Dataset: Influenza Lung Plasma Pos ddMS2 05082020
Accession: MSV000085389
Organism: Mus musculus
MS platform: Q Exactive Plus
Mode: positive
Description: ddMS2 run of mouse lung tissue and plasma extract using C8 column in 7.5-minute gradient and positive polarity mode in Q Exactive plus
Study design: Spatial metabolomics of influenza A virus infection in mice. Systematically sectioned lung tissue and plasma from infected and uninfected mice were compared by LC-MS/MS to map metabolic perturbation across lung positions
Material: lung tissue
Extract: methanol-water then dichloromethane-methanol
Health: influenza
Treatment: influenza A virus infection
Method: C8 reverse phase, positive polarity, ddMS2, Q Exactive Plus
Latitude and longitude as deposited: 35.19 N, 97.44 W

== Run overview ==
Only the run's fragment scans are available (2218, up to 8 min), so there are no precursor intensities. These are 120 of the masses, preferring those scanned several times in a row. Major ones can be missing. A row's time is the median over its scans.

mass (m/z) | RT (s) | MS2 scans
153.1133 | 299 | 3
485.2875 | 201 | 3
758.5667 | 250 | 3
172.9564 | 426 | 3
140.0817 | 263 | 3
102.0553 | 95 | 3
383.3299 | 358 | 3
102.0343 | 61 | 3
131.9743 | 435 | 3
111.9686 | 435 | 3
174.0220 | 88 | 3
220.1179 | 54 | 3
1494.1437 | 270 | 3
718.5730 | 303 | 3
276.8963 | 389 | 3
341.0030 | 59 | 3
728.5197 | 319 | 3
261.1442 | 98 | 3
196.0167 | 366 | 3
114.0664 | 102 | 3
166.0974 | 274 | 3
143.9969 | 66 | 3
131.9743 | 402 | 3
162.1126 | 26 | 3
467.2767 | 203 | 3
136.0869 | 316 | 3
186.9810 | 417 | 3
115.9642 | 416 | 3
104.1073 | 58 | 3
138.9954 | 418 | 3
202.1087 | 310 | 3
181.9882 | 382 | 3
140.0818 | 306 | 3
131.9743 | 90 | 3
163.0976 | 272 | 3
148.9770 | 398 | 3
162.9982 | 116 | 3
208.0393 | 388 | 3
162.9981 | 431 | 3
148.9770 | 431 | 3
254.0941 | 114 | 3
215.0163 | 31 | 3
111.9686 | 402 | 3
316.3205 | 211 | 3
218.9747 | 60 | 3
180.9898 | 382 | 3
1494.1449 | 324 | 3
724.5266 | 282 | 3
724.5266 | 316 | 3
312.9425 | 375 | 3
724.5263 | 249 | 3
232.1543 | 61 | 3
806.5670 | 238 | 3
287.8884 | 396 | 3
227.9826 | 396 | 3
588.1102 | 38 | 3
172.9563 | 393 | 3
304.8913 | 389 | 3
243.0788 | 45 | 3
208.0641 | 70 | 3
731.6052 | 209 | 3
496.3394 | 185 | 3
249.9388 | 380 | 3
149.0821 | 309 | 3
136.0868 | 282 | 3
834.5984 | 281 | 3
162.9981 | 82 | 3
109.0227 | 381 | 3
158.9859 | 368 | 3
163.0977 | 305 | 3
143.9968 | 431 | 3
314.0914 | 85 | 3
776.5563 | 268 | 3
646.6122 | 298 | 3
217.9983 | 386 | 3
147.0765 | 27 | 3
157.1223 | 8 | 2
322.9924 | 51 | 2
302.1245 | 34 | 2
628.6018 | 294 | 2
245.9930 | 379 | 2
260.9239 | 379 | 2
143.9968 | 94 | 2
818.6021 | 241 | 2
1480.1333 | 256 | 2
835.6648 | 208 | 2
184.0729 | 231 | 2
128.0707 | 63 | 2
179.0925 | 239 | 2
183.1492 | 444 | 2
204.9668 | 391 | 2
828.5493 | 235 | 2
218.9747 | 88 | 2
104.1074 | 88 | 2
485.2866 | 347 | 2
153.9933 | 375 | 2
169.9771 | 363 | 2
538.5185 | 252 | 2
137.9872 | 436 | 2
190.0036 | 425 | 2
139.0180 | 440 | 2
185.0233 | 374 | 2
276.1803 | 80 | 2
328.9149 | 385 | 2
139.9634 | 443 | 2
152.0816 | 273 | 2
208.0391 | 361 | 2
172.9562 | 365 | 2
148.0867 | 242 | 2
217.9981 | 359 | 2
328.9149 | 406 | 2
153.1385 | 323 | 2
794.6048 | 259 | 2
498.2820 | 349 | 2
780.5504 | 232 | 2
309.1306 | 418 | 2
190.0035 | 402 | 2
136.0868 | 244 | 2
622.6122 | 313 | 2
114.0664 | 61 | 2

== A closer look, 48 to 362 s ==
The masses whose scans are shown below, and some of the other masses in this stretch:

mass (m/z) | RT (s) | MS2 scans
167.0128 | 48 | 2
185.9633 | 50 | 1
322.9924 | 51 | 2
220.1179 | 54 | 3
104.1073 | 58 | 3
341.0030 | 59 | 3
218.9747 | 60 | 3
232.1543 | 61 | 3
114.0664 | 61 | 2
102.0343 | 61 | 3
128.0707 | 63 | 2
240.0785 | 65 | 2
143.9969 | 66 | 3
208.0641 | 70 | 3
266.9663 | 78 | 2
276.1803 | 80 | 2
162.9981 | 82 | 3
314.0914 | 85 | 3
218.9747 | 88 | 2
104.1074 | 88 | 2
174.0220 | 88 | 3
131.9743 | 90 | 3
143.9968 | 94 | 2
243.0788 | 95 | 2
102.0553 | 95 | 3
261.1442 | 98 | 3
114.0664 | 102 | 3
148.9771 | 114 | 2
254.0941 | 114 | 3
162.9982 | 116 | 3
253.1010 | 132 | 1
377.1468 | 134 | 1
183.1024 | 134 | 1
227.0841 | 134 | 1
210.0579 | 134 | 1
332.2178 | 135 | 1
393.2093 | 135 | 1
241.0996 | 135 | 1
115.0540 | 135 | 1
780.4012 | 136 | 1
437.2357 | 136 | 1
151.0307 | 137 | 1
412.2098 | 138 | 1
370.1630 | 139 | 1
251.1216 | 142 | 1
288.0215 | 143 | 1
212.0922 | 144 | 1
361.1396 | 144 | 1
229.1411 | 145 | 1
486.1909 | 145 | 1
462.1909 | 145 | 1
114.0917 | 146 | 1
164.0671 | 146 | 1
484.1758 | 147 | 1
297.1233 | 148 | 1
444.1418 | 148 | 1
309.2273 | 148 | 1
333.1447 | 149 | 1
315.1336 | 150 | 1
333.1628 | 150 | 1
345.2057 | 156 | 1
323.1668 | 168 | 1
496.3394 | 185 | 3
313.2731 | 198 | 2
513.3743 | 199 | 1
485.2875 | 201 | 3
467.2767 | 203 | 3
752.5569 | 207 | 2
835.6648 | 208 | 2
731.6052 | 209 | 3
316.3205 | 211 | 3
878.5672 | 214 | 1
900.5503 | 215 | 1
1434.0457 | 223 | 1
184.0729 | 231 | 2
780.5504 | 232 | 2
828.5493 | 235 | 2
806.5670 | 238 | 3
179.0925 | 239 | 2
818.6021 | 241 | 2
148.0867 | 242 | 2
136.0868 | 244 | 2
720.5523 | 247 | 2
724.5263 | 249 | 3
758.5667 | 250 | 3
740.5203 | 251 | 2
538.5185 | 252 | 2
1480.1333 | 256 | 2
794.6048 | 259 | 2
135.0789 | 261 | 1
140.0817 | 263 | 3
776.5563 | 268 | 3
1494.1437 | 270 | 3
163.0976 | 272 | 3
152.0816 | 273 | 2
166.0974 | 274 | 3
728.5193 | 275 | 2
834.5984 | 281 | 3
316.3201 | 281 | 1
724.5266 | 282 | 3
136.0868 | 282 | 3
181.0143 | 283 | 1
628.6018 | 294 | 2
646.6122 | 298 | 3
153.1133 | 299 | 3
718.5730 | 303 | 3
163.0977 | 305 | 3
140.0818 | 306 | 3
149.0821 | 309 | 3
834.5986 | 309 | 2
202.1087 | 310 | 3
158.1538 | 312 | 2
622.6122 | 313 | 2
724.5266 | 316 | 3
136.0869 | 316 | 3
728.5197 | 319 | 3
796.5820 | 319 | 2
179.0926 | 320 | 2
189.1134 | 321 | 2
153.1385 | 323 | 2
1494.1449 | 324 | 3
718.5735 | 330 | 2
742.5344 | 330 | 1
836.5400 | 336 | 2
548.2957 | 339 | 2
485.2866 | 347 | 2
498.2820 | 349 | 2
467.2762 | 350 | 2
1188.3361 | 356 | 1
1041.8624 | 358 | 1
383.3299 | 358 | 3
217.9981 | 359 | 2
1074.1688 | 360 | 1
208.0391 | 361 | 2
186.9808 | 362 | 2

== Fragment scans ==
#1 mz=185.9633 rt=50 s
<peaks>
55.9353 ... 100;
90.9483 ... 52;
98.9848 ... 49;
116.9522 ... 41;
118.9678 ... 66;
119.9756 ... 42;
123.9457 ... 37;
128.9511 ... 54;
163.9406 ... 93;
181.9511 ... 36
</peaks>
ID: Likely inorganic or metal-containing ion.

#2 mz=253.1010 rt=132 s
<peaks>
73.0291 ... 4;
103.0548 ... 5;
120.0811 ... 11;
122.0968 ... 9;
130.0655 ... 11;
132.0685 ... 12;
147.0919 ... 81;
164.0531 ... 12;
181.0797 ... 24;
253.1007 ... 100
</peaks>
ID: Ion C12H17N2O2S+, likely [M+H]+ of C12H16N2O2S; structure open. Likely class: Benzene and substituted derivatives.
Peak formulas, by exact mass: 73.0291 = C3H5O2+; 103.0548 = C8H7+; 120.0811 = C8H10N+; 122.0968 = C8H12N+; 130.0655 = C9H8N+; 132.0685 = C8H8N2+•; 147.0919 = C9H11N2+; 164.0531 = C9H10NS+; 181.0797 = C9H13N2S+; 253.1007 = precursor
Ranked candidates for C12H16N2O2S [M+H]+: Cc1cccc(C)c1N=C(N)SCCC(=O)O (in silico) 0.17; not listed 0.83

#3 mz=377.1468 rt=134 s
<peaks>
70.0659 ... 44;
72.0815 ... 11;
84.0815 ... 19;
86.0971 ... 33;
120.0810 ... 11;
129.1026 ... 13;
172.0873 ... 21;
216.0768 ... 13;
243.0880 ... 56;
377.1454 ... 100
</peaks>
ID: Likely Riboflavin, Cc1cc2nc3c(=O)[nH]c(=O)nc-3n(CC(O)C(O)C(O)CO)c2cc1C (C17H20N4O6, [M+H]+). Likely class: Pteridines and derivatives.
Peak formulas, by exact mass: 70.0659 = C4H8N+; 72.0815 = C4H10N+; 84.0815 = C5H10N+; 86.0971 = C5H12N+; 120.0810 = C8H10N+; 129.1026 = C6H13N2O+; 172.0873 = C10H10N3+; 377.1454 = precursor
Ranked candidates for C17H20N4O6 [M+H]+: Riboflavin, Cc1cc2nc3c(=O)[nH]c(=O)nc-3n(CC(O)C(O)C(O)CO)c2cc1C 0.88; not listed 0.12

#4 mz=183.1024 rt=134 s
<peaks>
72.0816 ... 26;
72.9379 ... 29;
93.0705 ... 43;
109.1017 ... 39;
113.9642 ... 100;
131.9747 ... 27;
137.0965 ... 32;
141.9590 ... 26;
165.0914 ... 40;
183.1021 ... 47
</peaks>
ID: Ion C10H15O3+, likely [M+H]+ of C10H14O3; structure open. Some main peaks are unassigned, so the spectrum may be mixed.

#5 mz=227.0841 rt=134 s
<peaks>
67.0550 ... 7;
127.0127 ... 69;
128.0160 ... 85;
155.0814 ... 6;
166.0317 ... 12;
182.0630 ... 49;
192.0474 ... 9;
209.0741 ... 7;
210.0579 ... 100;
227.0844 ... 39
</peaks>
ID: Likely iron adduct ion: FeC9H19N2O+.

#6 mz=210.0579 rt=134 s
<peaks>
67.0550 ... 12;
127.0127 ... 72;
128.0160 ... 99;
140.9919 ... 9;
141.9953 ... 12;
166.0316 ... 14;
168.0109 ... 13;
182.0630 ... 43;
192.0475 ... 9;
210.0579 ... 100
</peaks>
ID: Likely iron adduct ion: FeC9H16NO+.

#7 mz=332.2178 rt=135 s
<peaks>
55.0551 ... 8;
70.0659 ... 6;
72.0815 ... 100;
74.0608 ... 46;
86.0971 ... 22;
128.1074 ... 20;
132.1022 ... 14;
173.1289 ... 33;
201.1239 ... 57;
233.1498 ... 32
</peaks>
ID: Ion C15H30N3O5+, likely [M+H]+ of C15H29N3O5; structure open. Likely class: Polypeptides.
Peak formulas, by exact mass: 55.0551 = C4H7+; 70.0659 = C4H8N+; 72.0815 = C4H10N+; 74.0608 = C3H8NO+; 86.0971 = C5H12N+; 128.1074 = C7H14NO+; 132.1022 = C6H14NO2+; 173.1289 = C8H17N2O2+; 201.1239 = C9H17N2O3+; 233.1498 = C10H21N2O4+
Ranked candidates for C15H29N3O5 [M+H]+: Leu-Thr-Val, CC(C)CC(N)C(=O)NC(C(=O)NC(C(=O)O)C(C)C)C(C)O 0.07; Val-Thr-Leu, CC(C)CC(NC(=O)C(NC(=O)C(N)C(C)C)C(C)O)C(=O)O 0.07; not listed 0.86

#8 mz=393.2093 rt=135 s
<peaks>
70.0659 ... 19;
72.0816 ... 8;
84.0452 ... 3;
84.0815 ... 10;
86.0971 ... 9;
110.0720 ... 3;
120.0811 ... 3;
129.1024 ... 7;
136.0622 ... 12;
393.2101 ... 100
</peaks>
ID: Fragments with one fitting formula: 136.0622 C5H6N5+, 120.0811 C8H10N+, 110.0720 C5H8N3+, 86.0971 C5H12N+, 84.0815 C5H10N+, 84.0452 C4H6NO+, 72.0816 C4H10N+, 70.0659 C4H8N+. Tentative formulas, best first: C14H29N6O7+, score 0.20.

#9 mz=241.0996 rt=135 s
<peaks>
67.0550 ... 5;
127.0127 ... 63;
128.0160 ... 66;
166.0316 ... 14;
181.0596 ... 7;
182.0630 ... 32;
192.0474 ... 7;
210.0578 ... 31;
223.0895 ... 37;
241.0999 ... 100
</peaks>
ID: Likely iron adduct ion: FeC10H21N2O+.

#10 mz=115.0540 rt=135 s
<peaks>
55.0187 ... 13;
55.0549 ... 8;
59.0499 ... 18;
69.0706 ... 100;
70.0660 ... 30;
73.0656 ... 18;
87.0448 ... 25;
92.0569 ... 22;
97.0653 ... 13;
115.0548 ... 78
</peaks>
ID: No annotation.

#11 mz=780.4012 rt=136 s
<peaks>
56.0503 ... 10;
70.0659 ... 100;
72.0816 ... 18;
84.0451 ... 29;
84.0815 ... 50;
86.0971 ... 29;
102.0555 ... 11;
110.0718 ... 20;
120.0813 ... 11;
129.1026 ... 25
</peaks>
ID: Fragments with one fitting formula: 129.1026 C6H13N2O+, 120.0813 C8H10N+, 110.0718 C5H8N3+, 102.0555 C4H8NO2+, 86.0971 C5H12N+, 84.0815 C5H10N+, 84.0451 C4H6NO+, 72.0816 C4H10N+, 70.0659 C4H8N+, 56.0503 C3H6N+.

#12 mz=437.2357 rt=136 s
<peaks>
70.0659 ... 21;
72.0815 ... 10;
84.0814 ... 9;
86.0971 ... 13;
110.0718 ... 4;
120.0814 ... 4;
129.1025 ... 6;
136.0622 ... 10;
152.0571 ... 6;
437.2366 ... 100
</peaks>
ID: Fragments with one fitting formula: 136.0622 C5H6N5+, 120.0814 C8H10N+, 110.0718 C5H8N3+, 86.0971 C5H12N+, 84.0814 C5H10N+, 72.0815 C4H10N+, 70.0659 C4H8N+.

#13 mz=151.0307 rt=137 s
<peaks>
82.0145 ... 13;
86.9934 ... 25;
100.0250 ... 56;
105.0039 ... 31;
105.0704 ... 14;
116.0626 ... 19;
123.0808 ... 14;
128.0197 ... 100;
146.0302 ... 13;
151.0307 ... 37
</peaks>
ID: Composition C9H8Cl+; not identified further. This scan alone may not settle the call. Some main peaks are unassigned, so the spectrum may be mixed.

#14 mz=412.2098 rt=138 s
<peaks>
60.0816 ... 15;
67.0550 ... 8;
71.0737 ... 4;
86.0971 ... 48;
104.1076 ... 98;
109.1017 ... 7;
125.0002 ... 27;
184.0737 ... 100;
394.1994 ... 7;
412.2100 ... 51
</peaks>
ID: A weak lead: LPC 9:1;O, C17H34NO8P, [M+H]+.
Peak formulas, by exact mass: 60.0816 = C3H10N+; 67.0550 = C5H7+; 86.0971 = C5H12N+; 104.1076 = C5H14NO+; 109.1017 = C8H13+; 125.0002 = C2H6O4P+; 184.0737 = C5H15NO4P+; 394.1994 = C17H33NO7P+; 412.2100 = precursor

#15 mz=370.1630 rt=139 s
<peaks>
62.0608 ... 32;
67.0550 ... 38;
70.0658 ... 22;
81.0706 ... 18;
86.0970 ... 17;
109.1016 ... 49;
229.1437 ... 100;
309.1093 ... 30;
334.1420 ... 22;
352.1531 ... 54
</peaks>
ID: A weak lead: LPE 9:1;O, C14H28NO8P, [M+H]+.
Peak formulas, by exact mass: 62.0608 = C2H8NO+; 67.0550 = C5H7+; 70.0658 = C4H8N+; 81.0706 = C6H9+; 86.0970 = C5H12N+; 109.1016 = C8H13+; 229.1437 = C12H21O4+; 334.1420 = C14H25NO6P+; 352.1531 = C14H27NO7P+

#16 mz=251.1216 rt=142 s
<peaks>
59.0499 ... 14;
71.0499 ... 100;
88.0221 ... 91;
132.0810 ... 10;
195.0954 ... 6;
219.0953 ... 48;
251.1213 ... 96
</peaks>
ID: Tentative formulas, best first: C13H19N2OS+, score 0.54. Top candidate: [M+H]+ of C13H18N2OS. Under C13H19N2OS+: fragments: 219.0953 C12H15N2S+, 195.0954 C10H15N2S+, 132.0810 C9H10N+, 88.0221 C3H6NS+, 71.0499 C4H7O+, 59.0499 C3H7O+.

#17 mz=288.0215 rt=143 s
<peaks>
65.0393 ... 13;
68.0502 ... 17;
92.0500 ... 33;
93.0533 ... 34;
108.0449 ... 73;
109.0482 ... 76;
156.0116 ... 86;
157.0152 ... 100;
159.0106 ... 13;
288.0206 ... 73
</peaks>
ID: Ion formula probably C10H11ClN3O3S+. This scan alone may not settle the call.
Peak formulas, by exact mass: 65.0393 = C5H5+; 68.0502 = C4H6N+; 92.0500 = C6H6N+; 108.0449 = C6H6NO+; 156.0116 = C6H6NO2S+; 159.0106 = C4H5N3O2S+•; 288.0206 = precursor
Ranked candidates for C10H10ClN3O3S [M+H]+: Cc1onc(NS(=O)(=O)c2ccc(N)cc2)c1Cl 0.45; not listed 0.55

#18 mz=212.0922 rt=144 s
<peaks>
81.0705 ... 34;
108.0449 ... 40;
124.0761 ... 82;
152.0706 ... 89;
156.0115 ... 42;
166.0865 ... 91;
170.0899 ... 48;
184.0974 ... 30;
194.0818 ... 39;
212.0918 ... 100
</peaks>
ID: Ion C10H14NO4+, likely [M+H]+ of C10H13NO4; structure open.
Peak formulas, by exact mass: 81.0705 = C6H9+; 108.0449 = C6H6NO+; 124.0761 = C7H10NO+; 152.0706 = C8H10NO2+; 166.0865 = C9H12NO2+; 184.0974 = C9H14NO3+; 194.0818 = C10H12NO3+; 212.0918 = precursor

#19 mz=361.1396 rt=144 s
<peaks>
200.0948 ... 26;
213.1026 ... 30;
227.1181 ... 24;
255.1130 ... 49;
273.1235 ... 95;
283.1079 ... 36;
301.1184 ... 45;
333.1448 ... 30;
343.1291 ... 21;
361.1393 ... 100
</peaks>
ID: Ion C18H21N2O6+, likely [M+H]+ of C18H20N2O6; structure open.
Peak formulas, by exact mass: 200.0948 = C12H12N2O+•; 213.1026 = C13H13N2O+; 227.1181 = C14H15N2O+; 255.1130 = C15H15N2O2+; 333.1448 = C17H21N2O5+; 343.1291 = C18H19N2O5+; 361.1393 = precursor
Ranked candidates for C18H20N2O6 [M+H]+: CC1=C(CCC(=O)O)C(=Cc2[nH]c(C=O)c(C)c2CCC(=O)O)NC1=O (in silico) 0.09; Cc1c(-c2[nH]c(C=O)c(CCC(=O)O)c2C)[nH]c(C=O)c1CCC(=O)O (in silico) 0.03; Cc1c(C=O)[nH]c(-c2[nH]c(C=O)c(C)c2CCC(=O)O)c1CCC(=O)O (in silico) 0.03; not listed 0.85

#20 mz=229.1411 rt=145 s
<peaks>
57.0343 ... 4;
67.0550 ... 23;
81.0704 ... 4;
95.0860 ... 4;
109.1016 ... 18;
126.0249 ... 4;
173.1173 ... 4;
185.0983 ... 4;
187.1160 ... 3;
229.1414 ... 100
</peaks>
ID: No confident match or formula.

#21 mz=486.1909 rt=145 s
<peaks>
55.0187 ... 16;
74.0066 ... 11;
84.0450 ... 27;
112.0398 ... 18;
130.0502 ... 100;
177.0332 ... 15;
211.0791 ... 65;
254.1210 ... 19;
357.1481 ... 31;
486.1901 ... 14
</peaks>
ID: Ion formula probably C21H32N3O8S+.
Peak formulas, by exact mass: 55.0187 = C3H3O+; 74.0066 = C2H4NS+; 84.0450 = C4H6NO+; 112.0398 = C5H6NO2+; 130.0502 = C5H8NO3+; 177.0332 = C5H9N2O3S+; 211.0791 = C11H15O2S+; 486.1901 = precursor

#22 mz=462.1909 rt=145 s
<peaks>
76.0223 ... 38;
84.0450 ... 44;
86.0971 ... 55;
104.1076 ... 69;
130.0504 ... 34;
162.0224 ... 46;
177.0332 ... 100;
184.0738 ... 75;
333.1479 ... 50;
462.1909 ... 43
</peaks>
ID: Fragments with one fitting formula: 130.0504 C5H8NO3+, 104.1076 C5H14NO+, 86.0971 C5H12N+, 84.0450 C4H6NO+.

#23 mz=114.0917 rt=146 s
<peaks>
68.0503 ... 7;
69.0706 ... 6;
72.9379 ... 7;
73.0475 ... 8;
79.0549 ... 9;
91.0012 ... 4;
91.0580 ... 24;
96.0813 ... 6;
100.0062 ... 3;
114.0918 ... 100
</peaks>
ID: Ion C6H12NO+, likely [M+H]+ of C6H11NO; structure open.

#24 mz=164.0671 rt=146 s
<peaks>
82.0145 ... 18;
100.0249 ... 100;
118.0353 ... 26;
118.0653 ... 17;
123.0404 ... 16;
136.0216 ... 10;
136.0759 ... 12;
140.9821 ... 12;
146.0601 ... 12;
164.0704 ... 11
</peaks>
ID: No confident match or formula.

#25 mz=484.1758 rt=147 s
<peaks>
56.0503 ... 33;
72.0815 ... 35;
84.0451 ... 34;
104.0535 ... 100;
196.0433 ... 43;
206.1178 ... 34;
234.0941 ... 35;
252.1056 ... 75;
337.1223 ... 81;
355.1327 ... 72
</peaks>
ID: Fragments with one fitting formula: 84.0451 C4H6NO+, 72.0815 C4H10N+, 56.0503 C3H6N+.

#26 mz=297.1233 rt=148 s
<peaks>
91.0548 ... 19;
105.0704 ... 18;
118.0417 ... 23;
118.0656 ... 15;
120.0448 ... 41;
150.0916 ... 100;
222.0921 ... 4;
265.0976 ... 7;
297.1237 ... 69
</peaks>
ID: Ion C17H17N2O3+, likely [M+H]+ of C17H16N2O3; structure open.
Peak formulas, by exact mass: 91.0548 = C7H7+; 105.0704 = C8H9+; 118.0417 = C8H6O+•; 118.0656 = C8H8N+; 120.0448 = C7H6NO+; 150.0916 = C9H12NO+; 222.0921 = C15H12NO+; 265.0976 = C16H13N2O2+; 297.1237 = precursor

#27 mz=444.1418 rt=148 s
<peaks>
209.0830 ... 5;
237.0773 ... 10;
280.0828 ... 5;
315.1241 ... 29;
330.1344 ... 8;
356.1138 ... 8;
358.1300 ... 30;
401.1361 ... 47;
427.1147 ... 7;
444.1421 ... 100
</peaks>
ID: Likely metal adduct ion.

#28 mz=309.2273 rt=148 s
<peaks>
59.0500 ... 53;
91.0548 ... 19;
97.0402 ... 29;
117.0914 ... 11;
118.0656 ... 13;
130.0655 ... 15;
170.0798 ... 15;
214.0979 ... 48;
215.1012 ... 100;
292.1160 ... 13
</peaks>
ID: Ion formula probably C15H33O6+.

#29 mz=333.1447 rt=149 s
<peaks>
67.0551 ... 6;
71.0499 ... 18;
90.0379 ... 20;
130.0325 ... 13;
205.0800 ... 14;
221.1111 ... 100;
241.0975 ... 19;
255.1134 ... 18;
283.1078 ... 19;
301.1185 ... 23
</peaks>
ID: Composition C17H21N2O5+; not identified further. This scan alone may not settle the call.

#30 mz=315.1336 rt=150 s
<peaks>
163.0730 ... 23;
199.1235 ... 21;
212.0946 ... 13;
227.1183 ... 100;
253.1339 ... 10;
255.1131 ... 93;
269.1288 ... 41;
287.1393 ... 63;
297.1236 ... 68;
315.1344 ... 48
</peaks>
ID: [M+H]+ of C17H18N2O4; a weak lead is C=CC1=C(C)C(=O)NC1=Cc1[nH]c(C=O)c(CCC(=O)O)c1C or something close to it. Likely class: Tetrapyrroles and derivatives.
Peak formulas, by exact mass: 163.0730 = C5H11N2O4+; 199.1235 = C13H15N2+; 212.0946 = C13H12N2O+•; 227.1183 = C14H15N2O+; 253.1339 = C16H17N2O+; 255.1131 = C15H15N2O2+; 269.1288 = C16H17N2O2+; 287.1393 = C16H19N2O3+; 297.1236 = C17H17N2O3+; 315.1344 = precursor
Ranked candidates for C17H18N2O4 [M+H]+: C=CC1=C(C)C(=O)NC1=Cc1[nH]c(C=O)c(CCC(=O)O)c1C 0.41; C=CC1=C(C)C(=Cc2[nH]c(C=O)c(CCC(=O)O)c2C)NC1=O 0.23; not listed 0.36

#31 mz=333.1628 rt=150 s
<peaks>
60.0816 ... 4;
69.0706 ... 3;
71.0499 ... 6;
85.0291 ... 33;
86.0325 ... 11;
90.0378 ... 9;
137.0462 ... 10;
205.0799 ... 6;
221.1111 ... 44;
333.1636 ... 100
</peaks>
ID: Tentative formulas, best first: C18H25N2O2S+, score 0.87. Top candidate: [M+H]+ of C18H24N2O2S. Under C18H25N2O2S+: assigned product ions: 221.1111 C12H17N2S+, 205.0799 C11H13N2S+, 90.0378 C3H8NS+, 85.0291 C4H5O2+, 71.0499 C4H7O+, 69.0706 C5H9+, 60.0816 C3H10N+.

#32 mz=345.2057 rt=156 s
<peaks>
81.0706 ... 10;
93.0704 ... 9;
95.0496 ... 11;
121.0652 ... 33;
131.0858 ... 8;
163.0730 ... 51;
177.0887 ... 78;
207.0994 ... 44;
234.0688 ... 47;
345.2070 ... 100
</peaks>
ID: Ion C21H29O4+, likely [M+H]+ of C21H28O4; structure open.

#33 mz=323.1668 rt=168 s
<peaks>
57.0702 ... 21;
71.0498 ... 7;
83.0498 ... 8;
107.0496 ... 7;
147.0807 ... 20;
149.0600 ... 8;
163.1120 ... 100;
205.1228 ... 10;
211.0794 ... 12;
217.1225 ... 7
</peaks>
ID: Ion formula probably C18H27O3S+.
Peak formulas, by exact mass: 57.0702 = C4H9+; 71.0498 = C4H7O+; 83.0498 = C5H7O+; 107.0496 = C7H7O+; 147.0807 = C10H11O+; 149.0600 = C9H9O2+; 163.1120 = C11H15O+; 205.1228 = C13H17O2+; 211.0794 = C11H15O2S+; 217.1225 = C14H17O2+

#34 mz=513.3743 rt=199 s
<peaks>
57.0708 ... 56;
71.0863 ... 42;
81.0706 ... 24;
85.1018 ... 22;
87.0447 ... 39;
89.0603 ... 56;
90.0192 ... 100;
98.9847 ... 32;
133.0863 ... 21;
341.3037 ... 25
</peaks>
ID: Fragments with one fitting formula: 133.0863 C6H13O3+, 89.0603 C4H9O2+, 87.0447 C4H7O2+, 85.1018 C6H13+, 81.0706 C6H9+, 71.0863 C5H11+, 57.0708 C4H9+.

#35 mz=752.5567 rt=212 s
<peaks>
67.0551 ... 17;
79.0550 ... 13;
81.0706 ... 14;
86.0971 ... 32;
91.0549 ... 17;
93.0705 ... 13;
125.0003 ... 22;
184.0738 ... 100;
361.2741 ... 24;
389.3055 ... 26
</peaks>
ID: Ion formula probably C43H79NO7P+. Likely class: Glycerophospholipids.
Peak formulas, by exact mass: 67.0551 = C5H7+; 79.0550 = C6H7+; 81.0706 = C6H9+; 86.0971 = C5H12N+; 91.0549 = C7H7+; 93.0705 = C7H9+; 125.0003 = C2H6O4P+; 184.0738 = C5H15NO4P+; 361.2741 = C23H37O3+; 389.3055 = C25H41O3+

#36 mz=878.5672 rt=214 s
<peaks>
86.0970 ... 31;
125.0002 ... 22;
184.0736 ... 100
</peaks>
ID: PC 44:12, C52H80NO8P, [M+H]+; phosphatidylcholine by its class-specific fragments.
Peak formulas, by exact mass: 86.0970 = C5H12N+; 125.0002 = C2H6O4P+; 184.0736 = C5H15NO4P+

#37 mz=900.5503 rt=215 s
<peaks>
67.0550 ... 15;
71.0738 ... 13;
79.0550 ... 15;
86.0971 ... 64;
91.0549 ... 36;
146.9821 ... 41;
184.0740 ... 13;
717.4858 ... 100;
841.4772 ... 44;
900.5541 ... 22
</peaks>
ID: Elutes with scan 36, and the two masses fit one molecule, C52H80NO8P, as [M+H]+ there and [M+Na]+ here. Probably PC 44:12, C52H80NO8P, as [M+Na]+.
Peak formulas, by exact mass: 67.0550 = C5H7+; 79.0550 = C6H7+; 86.0971 = C5H12N+; 91.0549 = C7H7+; 146.9821 = C2H5NaO4P+; 900.5541 = precursor

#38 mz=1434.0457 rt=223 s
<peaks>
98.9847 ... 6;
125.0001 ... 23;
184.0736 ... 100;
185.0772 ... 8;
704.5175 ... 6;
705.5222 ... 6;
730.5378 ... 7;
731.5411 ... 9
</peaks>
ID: A weak lead: PC 30:0, C38H76NO8P, [2M+Na]+. This ion alone may not settle the call.

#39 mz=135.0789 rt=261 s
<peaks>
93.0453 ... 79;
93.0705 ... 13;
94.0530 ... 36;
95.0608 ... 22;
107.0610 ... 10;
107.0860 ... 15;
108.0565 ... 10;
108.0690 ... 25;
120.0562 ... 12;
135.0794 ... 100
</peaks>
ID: Mass differences fit HCN to 108.0690. Fragments with one fitting formula: 120.0562 C6H6N3+, 107.0860 C8H11+, 107.0610 C6H7N2+, 95.0608 C5H7N2+, 93.0705 C7H9+, 93.0453 C5H5N2+.

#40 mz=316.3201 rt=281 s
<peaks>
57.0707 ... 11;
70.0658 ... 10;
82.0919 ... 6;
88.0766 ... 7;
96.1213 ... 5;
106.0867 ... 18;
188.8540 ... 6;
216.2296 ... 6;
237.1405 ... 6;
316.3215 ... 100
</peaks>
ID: Ion C19H42NO2+, likely [M+H]+ of C19H41NO2; structure open.
Peak formulas, by exact mass: 57.0707 = C4H9+; 70.0658 = C4H8N+; 88.0766 = C4H10NO+; 106.0867 = C4H12NO2+; 316.3215 = precursor
Ranked candidates: 2-[2-hydroxyethyl(pentadecyl)amino]ethanol, CCCCCCCCCCCCCCCN(CCO)CCO as [M+H]+ 0.34; FA 19:0, CCCCCCCCCCCCCCCCCCC(=O)O as [M+NH4]+ 0.15; Methyl stearate, CCCCCCCCCCCCCCCCCC(=O)OC as [M+NH4]+ 0.13; not listed 0.38

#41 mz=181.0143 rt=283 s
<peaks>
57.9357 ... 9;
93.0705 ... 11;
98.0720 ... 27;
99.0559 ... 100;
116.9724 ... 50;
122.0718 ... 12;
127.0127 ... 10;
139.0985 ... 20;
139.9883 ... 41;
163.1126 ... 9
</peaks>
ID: Likely inorganic or metal-containing ion. This scan alone may not settle the call.

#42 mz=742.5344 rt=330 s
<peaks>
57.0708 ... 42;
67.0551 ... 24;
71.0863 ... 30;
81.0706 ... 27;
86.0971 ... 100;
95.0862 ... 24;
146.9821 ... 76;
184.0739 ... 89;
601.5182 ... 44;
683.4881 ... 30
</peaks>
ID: Ion formula probably C39H78NNaO8P+. This ion alone may not settle the call.
Peak formulas, by exact mass: 57.0708 = C4H9+; 67.0551 = C5H7+; 71.0863 = C5H11+; 81.0706 = C6H9+; 86.0971 = C5H12N+; 95.0862 = C7H11+; 146.9821 = C2H5NaO4P+; 601.5182 = C37H70NaO4+

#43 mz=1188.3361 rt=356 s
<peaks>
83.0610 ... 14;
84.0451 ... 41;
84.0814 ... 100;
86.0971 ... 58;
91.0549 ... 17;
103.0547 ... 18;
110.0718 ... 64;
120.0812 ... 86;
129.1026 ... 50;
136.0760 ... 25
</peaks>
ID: Fragments with one fitting formula: 120.0812 C8H10N+, 110.0718 C5H8N3+, 103.0547 C8H7+, 91.0549 C7H7+, 86.0971 C5H12N+, 84.0814 C5H10N+, 84.0451 C4H6NO+, 83.0610 C4H7N2+.

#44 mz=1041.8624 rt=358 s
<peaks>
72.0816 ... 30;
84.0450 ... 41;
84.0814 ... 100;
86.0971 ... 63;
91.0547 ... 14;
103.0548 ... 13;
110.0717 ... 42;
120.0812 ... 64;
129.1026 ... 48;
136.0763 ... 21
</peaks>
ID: Fragments with one fitting formula: 136.0763 C8H10NO+, 129.1026 C6H13N2O+, 120.0812 C8H10N+, 110.0717 C5H8N3+, 103.0548 C8H7+, 91.0547 C7H7+, 86.0971 C5H12N+, 84.0814 C5H10N+, 84.0450 C4H6NO+, 72.0816 C4H10N+.

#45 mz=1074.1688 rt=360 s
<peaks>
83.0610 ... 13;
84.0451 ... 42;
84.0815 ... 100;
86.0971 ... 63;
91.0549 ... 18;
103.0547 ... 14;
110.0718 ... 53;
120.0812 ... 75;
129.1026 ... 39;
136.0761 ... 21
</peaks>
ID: Fragments with one fitting formula: 120.0812 C8H10N+, 110.0718 C5H8N3+, 103.0547 C8H7+, 91.0549 C7H7+, 86.0971 C5H12N+, 84.0815 C5H10N+, 84.0451 C4H6NO+, 83.0610 C4H7N2+.

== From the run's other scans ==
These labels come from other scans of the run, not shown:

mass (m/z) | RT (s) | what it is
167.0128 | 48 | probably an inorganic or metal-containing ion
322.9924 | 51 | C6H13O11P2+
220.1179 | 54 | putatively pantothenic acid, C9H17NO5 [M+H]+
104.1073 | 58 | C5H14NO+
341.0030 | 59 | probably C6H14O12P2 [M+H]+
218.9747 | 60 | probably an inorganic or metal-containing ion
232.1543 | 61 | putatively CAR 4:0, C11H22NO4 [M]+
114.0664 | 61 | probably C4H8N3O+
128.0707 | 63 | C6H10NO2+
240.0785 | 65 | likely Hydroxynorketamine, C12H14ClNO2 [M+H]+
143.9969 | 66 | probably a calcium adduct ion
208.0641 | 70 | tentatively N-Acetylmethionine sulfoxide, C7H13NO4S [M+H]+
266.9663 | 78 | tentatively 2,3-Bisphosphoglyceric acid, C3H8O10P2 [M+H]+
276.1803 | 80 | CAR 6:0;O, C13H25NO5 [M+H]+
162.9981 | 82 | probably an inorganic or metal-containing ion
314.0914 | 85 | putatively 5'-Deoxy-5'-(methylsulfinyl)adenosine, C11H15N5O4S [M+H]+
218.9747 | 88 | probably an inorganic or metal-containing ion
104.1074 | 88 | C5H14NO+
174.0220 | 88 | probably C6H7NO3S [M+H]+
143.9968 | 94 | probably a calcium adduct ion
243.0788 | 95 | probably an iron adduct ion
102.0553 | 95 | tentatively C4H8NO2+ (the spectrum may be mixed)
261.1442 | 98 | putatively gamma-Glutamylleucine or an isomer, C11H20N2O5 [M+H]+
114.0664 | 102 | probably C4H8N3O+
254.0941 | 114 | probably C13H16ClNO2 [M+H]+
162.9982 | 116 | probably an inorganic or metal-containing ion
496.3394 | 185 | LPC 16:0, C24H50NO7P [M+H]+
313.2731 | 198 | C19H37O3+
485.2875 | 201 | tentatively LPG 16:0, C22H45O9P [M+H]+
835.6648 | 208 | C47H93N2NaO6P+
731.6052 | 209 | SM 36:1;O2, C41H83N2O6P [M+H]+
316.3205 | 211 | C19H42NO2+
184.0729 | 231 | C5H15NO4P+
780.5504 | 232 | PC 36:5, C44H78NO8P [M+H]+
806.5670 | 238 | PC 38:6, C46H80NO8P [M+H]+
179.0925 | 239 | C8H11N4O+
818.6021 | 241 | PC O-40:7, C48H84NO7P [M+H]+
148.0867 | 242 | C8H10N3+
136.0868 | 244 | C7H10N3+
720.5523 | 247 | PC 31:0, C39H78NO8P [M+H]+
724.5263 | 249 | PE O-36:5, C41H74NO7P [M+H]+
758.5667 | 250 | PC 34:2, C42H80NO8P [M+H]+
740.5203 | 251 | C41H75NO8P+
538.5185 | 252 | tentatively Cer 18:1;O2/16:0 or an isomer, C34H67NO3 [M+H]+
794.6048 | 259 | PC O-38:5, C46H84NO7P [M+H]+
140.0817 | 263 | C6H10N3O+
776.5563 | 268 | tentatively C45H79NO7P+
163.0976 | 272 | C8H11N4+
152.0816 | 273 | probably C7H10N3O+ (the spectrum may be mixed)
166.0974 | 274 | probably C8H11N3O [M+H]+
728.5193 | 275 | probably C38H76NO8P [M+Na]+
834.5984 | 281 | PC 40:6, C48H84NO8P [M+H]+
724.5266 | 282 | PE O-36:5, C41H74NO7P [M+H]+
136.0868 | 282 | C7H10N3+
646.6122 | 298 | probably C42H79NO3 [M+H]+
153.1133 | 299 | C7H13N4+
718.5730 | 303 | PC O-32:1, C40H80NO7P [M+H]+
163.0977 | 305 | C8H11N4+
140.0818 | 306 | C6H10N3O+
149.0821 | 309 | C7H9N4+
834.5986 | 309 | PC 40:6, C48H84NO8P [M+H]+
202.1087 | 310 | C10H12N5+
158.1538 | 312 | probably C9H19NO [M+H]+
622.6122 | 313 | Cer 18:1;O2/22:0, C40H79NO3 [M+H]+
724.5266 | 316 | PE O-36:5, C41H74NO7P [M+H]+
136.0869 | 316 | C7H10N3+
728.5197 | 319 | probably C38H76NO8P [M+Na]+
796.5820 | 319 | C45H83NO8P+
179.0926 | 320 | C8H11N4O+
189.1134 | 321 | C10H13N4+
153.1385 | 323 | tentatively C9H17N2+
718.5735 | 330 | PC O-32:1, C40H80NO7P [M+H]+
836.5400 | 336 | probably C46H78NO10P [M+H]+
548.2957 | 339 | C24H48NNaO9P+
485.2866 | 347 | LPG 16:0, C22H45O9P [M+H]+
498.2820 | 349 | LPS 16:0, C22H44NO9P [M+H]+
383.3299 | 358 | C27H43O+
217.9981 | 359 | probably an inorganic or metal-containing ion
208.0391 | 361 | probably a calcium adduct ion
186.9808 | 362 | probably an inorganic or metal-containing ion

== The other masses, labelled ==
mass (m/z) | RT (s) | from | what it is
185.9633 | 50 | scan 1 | probably an inorganic or metal-containing ion
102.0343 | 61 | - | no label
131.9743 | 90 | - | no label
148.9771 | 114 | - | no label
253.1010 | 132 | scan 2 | probably C12H16N2O2S [M+H]+
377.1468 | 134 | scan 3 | likely Riboflavin, C17H20N4O6 [M+H]+
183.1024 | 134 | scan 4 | probably C10H14O3 [M+H]+ (the spectrum may be mixed)
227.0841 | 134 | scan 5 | probably an iron adduct ion
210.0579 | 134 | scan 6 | probably an iron adduct ion
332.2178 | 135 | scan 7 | probably C15H29N3O5 [M+H]+
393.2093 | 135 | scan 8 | no label
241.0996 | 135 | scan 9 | probably an iron adduct ion
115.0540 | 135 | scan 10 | no label
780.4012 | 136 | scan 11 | no label
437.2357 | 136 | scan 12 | no label
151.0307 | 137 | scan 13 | probably C9H8Cl+ (the spectrum may be mixed)
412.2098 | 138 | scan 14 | tentatively LPC 9:1;O, C17H34NO8P [M+H]+
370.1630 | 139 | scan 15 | tentatively LPE 9:1;O, C14H28NO8P [M+H]+
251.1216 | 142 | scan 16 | no label
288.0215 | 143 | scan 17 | tentatively C10H11ClN3O3S+
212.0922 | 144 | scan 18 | probably C10H13NO4 [M+H]+
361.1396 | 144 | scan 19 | probably C18H20N2O6 [M+H]+
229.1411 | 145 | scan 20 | no label
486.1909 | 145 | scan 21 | tentatively C21H32N3O8S+
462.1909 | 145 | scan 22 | no label
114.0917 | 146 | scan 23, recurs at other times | probably C6H11NO [M+H]+ (perhaps background, or a peak's tail)
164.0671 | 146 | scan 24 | no label
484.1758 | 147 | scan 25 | no label
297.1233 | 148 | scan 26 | probably C17H16N2O3 [M+H]+
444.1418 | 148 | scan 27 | probably a metal adduct ion
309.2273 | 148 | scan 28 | tentatively C15H33O6+
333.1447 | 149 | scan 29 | probably C17H21N2O5+
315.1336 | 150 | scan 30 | tentatively C=CC1=C(C)C(=O)NC1=Cc1[nH]c(C=O)c(CCC(=O)O)c1C or an isomer, C17H18N2O4 [M+H]+
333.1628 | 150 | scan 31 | no label
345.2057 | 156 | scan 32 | probably C21H28O4 [M+H]+
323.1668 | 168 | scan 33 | tentatively C18H27O3S+
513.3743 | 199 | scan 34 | no label
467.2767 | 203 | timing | probably [M+H-H2O]+ of the molecule that gives 485.2875 (tentatively LPG 16:0)
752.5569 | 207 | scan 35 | tentatively C43H79NO7P+
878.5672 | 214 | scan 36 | PC 44:12, C52H80NO8P [M+H]+
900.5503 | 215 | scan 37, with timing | probably [M+Na]+ of the molecule that gives 878.5672 (PC 44:12)
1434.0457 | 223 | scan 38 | tentatively PC 30:0, C38H76NO8P [2M+Na]+
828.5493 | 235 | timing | probably [M+Na]+ of the molecule that gives 806.5670 (PC 38:6)
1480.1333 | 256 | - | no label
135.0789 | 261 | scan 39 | no label
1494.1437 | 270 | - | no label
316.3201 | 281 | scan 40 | probably C19H41NO2 [M+H]+
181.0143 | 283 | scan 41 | probably an inorganic or metal-containing ion
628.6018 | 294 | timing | probably [M+H-H2O]+ of the molecule that gives 646.6122 (C42H79NO3)
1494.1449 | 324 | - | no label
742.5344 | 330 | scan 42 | tentatively C39H78NNaO8P+
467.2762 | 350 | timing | probably [M+H-H2O]+ of the molecule that gives 485.2866 (LPG 16:0)
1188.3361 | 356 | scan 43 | no label
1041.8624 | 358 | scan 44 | no label
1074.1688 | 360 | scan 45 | no label

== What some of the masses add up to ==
- At 201 s, 2 masses probably come from one molecule, tentatively LPG 16:0 (C22H45O9P): 485.2875 [M+H]+ and 467.2767 [M+H-H2O]+.
- At 214 s, 2 masses probably come from one molecule, PC 44:12 (C52H80NO8P): 878.5672 [M+H]+ and 900.5503 [M+Na]+.
- At 238 s, 2 masses probably come from one molecule, PC 38:6 (C46H80NO8P): 806.5670 [M+H]+ and 828.5493 [M+Na]+.
- At 298 s, 2 masses probably come from one molecule, C42H79NO3: 646.6122 [M+H]+ and 628.6018 [M+H-H2O]+.
- At 347 s, 2 masses probably come from one molecule, LPG 16:0 (C22H45O9P): 485.2866 [M+H]+ and 467.2762 [M+H-H2O]+.